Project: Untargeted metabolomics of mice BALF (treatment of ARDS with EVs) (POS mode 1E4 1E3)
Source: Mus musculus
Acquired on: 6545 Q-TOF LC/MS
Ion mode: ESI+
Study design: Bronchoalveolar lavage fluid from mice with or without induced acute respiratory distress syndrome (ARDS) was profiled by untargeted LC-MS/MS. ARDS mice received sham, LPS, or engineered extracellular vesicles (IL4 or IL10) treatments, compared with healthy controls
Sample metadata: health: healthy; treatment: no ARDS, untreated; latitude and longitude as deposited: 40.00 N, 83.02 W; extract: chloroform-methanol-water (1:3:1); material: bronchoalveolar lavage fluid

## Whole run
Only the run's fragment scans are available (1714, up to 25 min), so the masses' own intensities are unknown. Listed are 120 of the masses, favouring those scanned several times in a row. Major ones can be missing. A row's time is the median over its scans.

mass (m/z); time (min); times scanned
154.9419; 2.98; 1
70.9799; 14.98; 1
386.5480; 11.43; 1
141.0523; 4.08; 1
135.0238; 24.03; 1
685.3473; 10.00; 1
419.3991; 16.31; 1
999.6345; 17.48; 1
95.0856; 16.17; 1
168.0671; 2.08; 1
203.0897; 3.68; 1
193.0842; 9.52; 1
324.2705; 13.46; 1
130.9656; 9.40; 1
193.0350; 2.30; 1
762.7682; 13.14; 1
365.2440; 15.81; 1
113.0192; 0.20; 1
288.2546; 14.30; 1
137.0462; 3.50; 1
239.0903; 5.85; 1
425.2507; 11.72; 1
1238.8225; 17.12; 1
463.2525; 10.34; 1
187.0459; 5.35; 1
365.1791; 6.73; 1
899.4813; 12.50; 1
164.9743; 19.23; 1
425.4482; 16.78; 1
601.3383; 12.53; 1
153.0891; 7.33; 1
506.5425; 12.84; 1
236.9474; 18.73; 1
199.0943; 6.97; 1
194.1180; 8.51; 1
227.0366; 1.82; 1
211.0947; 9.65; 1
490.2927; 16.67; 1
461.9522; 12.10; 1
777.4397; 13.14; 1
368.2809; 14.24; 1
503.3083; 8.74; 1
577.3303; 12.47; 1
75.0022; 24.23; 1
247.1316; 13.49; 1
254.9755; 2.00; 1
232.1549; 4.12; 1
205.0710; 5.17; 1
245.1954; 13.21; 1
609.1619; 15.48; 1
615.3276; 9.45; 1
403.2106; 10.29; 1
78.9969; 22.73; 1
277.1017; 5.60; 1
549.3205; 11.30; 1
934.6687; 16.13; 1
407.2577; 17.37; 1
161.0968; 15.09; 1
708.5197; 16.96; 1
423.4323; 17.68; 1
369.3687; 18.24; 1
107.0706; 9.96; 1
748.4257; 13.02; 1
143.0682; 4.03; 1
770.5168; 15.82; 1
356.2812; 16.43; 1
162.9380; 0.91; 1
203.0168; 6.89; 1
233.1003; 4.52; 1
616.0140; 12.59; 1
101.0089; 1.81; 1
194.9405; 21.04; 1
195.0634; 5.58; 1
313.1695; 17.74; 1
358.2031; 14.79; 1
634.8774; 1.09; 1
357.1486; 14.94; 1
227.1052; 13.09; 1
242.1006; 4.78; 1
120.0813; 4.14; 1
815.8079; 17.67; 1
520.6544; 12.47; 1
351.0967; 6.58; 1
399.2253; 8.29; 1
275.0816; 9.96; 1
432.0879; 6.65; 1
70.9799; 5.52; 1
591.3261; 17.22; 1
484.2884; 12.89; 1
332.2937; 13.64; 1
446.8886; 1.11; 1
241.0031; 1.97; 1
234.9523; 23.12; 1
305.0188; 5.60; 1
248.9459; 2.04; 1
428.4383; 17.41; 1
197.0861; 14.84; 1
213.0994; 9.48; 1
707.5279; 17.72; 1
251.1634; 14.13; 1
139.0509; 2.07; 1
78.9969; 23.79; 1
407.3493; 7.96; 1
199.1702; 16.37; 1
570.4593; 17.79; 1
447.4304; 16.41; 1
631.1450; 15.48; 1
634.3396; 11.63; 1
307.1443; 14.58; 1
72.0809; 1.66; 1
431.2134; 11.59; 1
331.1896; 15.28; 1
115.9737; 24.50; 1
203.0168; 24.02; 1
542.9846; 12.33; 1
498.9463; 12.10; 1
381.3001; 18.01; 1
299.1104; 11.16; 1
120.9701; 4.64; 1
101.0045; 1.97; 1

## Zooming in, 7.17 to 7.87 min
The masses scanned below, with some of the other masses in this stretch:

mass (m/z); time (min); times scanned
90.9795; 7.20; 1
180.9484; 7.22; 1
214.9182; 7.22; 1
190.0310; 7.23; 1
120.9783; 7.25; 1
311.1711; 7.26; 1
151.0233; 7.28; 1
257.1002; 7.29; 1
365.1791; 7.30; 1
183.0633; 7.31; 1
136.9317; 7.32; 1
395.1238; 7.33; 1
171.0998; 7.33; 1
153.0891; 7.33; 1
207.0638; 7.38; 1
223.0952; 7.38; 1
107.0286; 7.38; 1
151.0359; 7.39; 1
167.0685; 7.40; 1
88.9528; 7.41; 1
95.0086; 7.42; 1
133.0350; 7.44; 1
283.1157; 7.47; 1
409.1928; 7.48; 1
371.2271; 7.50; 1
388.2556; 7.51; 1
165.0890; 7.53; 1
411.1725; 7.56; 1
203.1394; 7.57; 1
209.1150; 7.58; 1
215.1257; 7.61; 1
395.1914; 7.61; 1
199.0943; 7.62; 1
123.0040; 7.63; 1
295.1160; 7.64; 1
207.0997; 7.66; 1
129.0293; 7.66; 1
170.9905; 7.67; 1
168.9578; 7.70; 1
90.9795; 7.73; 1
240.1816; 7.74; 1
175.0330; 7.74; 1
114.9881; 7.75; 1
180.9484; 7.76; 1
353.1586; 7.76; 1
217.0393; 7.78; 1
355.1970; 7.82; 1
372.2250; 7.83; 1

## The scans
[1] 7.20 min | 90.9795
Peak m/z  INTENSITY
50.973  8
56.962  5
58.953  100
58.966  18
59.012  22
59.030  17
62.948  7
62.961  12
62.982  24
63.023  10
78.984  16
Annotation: Reads as inorganic or metal-containing ion. (p = 0.80)

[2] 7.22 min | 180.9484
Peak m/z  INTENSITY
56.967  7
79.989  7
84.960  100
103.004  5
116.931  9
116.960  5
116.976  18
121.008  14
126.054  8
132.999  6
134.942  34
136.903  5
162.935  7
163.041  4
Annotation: Reads as inorganic or metal-containing ion. (p = 0.80)

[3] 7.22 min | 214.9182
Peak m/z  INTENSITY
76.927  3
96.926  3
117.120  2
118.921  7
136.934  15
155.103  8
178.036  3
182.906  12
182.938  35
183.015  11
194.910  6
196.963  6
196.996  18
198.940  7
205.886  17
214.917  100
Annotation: Reads as inorganic or metal-containing ion. This scan alone may not settle the call. (p = 0.78)

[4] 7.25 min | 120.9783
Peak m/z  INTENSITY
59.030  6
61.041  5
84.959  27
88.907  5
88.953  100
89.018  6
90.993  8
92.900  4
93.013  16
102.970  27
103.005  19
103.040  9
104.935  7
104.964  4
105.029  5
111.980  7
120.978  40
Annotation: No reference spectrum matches. Formula: undetermined. Mass differences fit CH4O to 88.953.

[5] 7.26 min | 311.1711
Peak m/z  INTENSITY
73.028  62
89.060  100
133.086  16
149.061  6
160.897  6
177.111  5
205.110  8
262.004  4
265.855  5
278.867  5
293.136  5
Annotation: Ion formula probably C13H27O8+. Another ion of the same compound would help confirm this. (p = 0.67).
Assigned peaks: 73.028: C3H5O2+; 89.060: C4H9O2+; 133.086: C6H13O3+

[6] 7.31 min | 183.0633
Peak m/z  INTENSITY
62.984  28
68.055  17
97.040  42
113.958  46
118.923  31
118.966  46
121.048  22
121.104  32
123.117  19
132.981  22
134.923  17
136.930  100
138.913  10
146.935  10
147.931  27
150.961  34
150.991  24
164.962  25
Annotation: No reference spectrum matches. Formula: undetermined.

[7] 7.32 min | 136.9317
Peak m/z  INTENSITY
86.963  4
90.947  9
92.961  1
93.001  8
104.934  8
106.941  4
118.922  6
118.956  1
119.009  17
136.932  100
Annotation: Reads as inorganic or metal-containing ion. (p = 0.80)

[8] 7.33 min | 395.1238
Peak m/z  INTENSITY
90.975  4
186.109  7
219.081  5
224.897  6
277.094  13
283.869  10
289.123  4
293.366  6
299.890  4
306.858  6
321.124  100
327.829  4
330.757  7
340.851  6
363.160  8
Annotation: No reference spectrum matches. Formula candidates: C19H18F3N2O4+, score 0.10. Mass differences fit C2H2O3 to 321.124.

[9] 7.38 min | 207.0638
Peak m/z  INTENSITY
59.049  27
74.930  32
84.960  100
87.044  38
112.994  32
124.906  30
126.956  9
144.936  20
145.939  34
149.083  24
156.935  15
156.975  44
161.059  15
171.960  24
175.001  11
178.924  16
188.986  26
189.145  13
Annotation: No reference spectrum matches. Formula: undetermined. Mass differences fit CH2O2 to 161.059.

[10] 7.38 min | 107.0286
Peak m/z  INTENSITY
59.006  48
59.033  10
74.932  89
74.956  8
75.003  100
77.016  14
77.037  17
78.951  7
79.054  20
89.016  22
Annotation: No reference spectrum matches. Formula: undetermined. Mass differences fit CH4O to 75.003.

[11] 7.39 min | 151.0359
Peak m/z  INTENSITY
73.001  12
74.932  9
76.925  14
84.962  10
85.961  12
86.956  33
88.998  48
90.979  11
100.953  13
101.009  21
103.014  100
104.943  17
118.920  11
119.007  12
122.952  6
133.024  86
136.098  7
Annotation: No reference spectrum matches. Formula: undetermined. Mass differences fit H2O to 133.024.

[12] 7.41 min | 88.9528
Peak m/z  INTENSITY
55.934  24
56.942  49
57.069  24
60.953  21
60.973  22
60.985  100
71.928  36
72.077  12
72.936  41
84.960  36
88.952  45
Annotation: Reads as inorganic or metal-containing ion. (p = 0.80)

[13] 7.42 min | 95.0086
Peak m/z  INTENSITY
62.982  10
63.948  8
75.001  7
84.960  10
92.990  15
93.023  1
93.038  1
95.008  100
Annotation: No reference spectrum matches. Formula: undetermined. Mass differences fit HF to 75.001, CH4O to 62.982.

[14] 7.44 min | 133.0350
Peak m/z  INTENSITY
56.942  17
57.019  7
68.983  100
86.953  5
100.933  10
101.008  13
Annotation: Reads as magnesium adduct ion (MgC3H9O4+). (p = 0.74)

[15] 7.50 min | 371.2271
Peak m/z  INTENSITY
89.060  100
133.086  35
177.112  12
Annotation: Best structure, with high confidence: Octaethylene glycol, OCCOCCOCCOCCOCCOCCOCCOCCO (C16H34O9, [M+H]+). (p = 0.91). Likely class: Organooxygen compounds.
Structure candidates for C16H34O9 [M+H]+, most likely first: Octaethylene glycol, OCCOCCOCCOCCOCCOCCOCCOCCO, p=91%; not listed, p=9%
Assigned peaks: 89.060: C4H9O2+; 133.086: C6H13O3+; 177.112: C8H17O4+

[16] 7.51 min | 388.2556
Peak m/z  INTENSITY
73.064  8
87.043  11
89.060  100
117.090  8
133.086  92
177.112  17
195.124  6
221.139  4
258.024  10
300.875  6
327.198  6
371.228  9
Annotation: Elutes with scan 15, and together they fit one molecule, C16H34O9, as [M+H]+ there and [M+NH4]+ here. Likely Octaethylene glycol, OCCOCCOCCOCCOCCOCCOCCOCCO (C16H34O9, [M+NH4]+). (p = 0.86). Likely class: Organooxygen compounds.
Structure candidates for C16H34O9 [M+NH4]+, most likely first: Octaethylene glycol, OCCOCCOCCOCCOCCOCCOCCOCCO, p=86%; not listed, p=14%
Assigned peaks: 73.064: C4H9O+; 89.060: C4H9O2+; 133.086: C6H13O3+; 177.112: C8H17O4+; 195.124: C8H19O5+; 371.228: C16H35O9+ loss of NH3

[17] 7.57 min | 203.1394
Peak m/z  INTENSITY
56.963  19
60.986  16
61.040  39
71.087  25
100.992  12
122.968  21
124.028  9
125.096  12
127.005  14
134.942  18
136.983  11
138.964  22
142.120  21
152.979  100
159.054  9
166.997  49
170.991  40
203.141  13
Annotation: Ion formula probably C9H19N2O3+. This scan alone may not settle the call. Some main peaks are unassigned, so the spectrum may be mixed.

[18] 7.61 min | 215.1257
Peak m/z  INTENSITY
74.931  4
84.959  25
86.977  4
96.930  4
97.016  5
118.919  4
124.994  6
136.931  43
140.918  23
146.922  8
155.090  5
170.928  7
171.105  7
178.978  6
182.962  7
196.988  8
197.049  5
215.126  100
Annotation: Ion formula probably C9H20NaO4+. Another ion of the same compound would help confirm this.

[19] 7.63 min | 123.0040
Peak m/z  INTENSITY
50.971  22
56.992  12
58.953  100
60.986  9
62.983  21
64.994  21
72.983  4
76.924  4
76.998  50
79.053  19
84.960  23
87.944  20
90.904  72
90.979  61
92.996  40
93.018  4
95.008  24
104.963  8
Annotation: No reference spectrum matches. Formula: undetermined. Mass differences fit CO to 95.008, CH2O2 to 76.998, C2H4O2 to 62.983.

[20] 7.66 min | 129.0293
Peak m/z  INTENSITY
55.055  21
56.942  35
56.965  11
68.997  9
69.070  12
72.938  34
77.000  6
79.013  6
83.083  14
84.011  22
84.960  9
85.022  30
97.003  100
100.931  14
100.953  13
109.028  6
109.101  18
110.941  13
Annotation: Reads as inorganic or metal-containing ion. This scan alone may not settle the call. (p = 0.77)

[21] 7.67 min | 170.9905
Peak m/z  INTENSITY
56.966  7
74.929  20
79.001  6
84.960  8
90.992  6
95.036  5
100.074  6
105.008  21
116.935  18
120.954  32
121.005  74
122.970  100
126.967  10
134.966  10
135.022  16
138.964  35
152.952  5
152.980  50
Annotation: Reads as inorganic or metal-containing ion. (p = 0.80)

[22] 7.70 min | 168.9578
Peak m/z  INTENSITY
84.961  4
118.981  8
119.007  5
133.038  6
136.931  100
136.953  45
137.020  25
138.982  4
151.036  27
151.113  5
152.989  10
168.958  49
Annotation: Reads as inorganic or metal-containing ion. This scan alone may not settle the call. (p = 0.78)

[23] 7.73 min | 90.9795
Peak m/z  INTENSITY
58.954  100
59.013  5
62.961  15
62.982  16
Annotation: Reads as inorganic or metal-containing ion. (p = 0.80)

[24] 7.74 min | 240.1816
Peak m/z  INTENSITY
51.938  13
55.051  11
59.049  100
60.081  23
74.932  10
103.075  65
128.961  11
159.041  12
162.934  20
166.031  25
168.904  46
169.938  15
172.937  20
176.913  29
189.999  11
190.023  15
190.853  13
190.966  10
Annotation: Ion formula probably C10H26NO5+. Some main peaks are unassigned, so the spectrum may be mixed.

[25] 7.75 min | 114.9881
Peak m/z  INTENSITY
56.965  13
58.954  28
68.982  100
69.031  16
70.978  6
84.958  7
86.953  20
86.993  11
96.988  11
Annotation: Reads as inorganic or metal-containing ion. (p = 0.80)

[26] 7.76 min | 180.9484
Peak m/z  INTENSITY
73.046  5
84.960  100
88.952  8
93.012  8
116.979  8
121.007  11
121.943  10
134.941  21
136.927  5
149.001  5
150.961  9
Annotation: Reads as inorganic or metal-containing ion. (p = 0.80)

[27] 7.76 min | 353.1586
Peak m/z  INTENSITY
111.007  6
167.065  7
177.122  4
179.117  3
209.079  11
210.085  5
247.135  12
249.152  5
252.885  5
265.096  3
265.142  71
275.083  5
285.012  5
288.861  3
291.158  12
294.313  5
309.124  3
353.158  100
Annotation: Likely formula C16H26O7 ([M+Na]+, ion C16H26NaO7+). This scan alone may not settle the call. (p = 0.78).
Assigned peaks: 111.007: C5H3O3+; 209.079: C9H14NaO4+; 265.142: C13H22NaO4+ loss of C3H4O3; 291.158: C15H24NaO4+ loss of CH2O3; 353.158: C16H26NaO7+ (precursor)

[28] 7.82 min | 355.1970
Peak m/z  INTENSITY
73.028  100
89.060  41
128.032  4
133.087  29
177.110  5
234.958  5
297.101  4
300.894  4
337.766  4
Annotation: The ion is C15H31O9+. Another ion of the same compound would help confirm this. (p = 0.95).
Assigned peaks: 73.028: C3H5O2+; 89.060: C4H9O2+; 133.087: C6H13O3+

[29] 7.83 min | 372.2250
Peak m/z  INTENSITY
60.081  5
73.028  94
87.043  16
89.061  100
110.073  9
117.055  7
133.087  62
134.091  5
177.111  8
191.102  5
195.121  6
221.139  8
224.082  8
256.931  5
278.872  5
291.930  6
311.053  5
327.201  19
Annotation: Likely formula C15H30O9 ([M+NH4]+, ion C15H34NO9+). (p = 0.95). Likely class: Carboxylic acids and derivatives.
Structure candidates for C15H30O9 [M+NH4]+, most likely first: O=COCCOCCOCCOCCOCCOCCOCCO (in silico), p=22%; O=C(O)CCOCCOCCOCCOCCOCCOCCO, p=5%; not listed, p=73%
Assigned peaks: 73.028: C3H5O2+; 87.043: C4H7O2+; 89.061: C4H9O2+; 117.055: C5H9O3+; 133.087: C6H13O3+; 177.111: C8H17O4+; 221.139: C10H21O5+; 327.201: C14H31O8+ loss of CH3NO

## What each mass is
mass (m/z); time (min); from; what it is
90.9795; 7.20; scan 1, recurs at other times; probably an inorganic or metal-containing ion (perhaps background, or a peak's tail)
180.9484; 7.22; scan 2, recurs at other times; probably an inorganic or metal-containing ion (perhaps background, or a peak's tail)
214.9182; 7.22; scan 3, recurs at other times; probably an inorganic or metal-containing ion (perhaps background, or a peak's tail)
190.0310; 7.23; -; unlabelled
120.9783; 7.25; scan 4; unlabelled
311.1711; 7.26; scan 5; tentatively C13H27O8+, in a PEG-type series, so probably a contaminant
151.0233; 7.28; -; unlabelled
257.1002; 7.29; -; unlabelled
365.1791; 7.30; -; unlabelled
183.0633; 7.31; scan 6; unlabelled
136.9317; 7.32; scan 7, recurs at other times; probably an inorganic or metal-containing ion (perhaps background, or a peak's tail)
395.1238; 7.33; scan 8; unlabelled
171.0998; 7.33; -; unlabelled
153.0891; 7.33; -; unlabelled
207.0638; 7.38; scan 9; unlabelled
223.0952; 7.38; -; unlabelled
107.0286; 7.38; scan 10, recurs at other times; unlabelled (perhaps background, or a peak's tail)
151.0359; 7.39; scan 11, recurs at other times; unlabelled (perhaps background, or a peak's tail)
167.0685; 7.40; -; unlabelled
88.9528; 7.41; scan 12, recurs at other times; probably an inorganic or metal-containing ion (perhaps background, or a peak's tail)
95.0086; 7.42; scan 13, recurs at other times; unlabelled (perhaps background, or a peak's tail)
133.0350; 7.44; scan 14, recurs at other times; probably a magnesium adduct ion (perhaps background, or a peak's tail)
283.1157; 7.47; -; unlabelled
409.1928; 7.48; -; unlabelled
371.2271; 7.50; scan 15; Octaethylene glycol, C16H34O9 [M+H]+, usually a lab contaminant
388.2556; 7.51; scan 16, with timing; probably [M+NH4]+ of the molecule that gives 371.2271 (Octaethylene glycol), usually a lab contaminant
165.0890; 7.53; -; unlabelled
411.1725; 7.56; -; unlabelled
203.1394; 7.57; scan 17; tentatively C9H19N2O3+ (the spectrum may be mixed)
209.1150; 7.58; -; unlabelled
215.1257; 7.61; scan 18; tentatively C9H20NaO4+
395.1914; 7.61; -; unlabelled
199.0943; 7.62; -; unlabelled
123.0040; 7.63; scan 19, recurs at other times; unlabelled (perhaps background, or a peak's tail)
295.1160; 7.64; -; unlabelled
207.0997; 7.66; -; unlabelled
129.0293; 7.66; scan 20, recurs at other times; probably an inorganic or metal-containing ion (perhaps background, or a peak's tail)
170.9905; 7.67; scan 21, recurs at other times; probably an inorganic or metal-containing ion (perhaps background, or a peak's tail)
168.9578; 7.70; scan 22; probably an inorganic or metal-containing ion
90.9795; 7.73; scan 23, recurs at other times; probably an inorganic or metal-containing ion (perhaps background, or a peak's tail)
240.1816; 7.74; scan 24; tentatively C10H26NO5+ (the spectrum may be mixed)
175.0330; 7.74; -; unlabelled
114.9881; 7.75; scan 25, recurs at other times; probably an inorganic or metal-containing ion (perhaps background, or a peak's tail)
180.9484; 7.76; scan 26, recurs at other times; probably an inorganic or metal-containing ion (perhaps background, or a peak's tail)
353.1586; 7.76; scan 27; probably C16H26O7 [M+Na]+
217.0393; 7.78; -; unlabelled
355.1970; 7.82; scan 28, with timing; probably [M+H]+ of the molecule that gives 372.2250 (C15H30O9)
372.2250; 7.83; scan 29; probably C15H30O9 [M+NH4]+

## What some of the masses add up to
- At 7.50 min, 2 masses probably come from one molecule, Octaethylene glycol (C16H34O9), usually a lab contaminant: 371.2271 [M+H]+ and 388.2556 [M+NH4]+.
- At 7.83 min, 2 masses probably come from one molecule, C15H30O9: 372.2250 [M+NH4]+ and 355.1970 [M+H]+.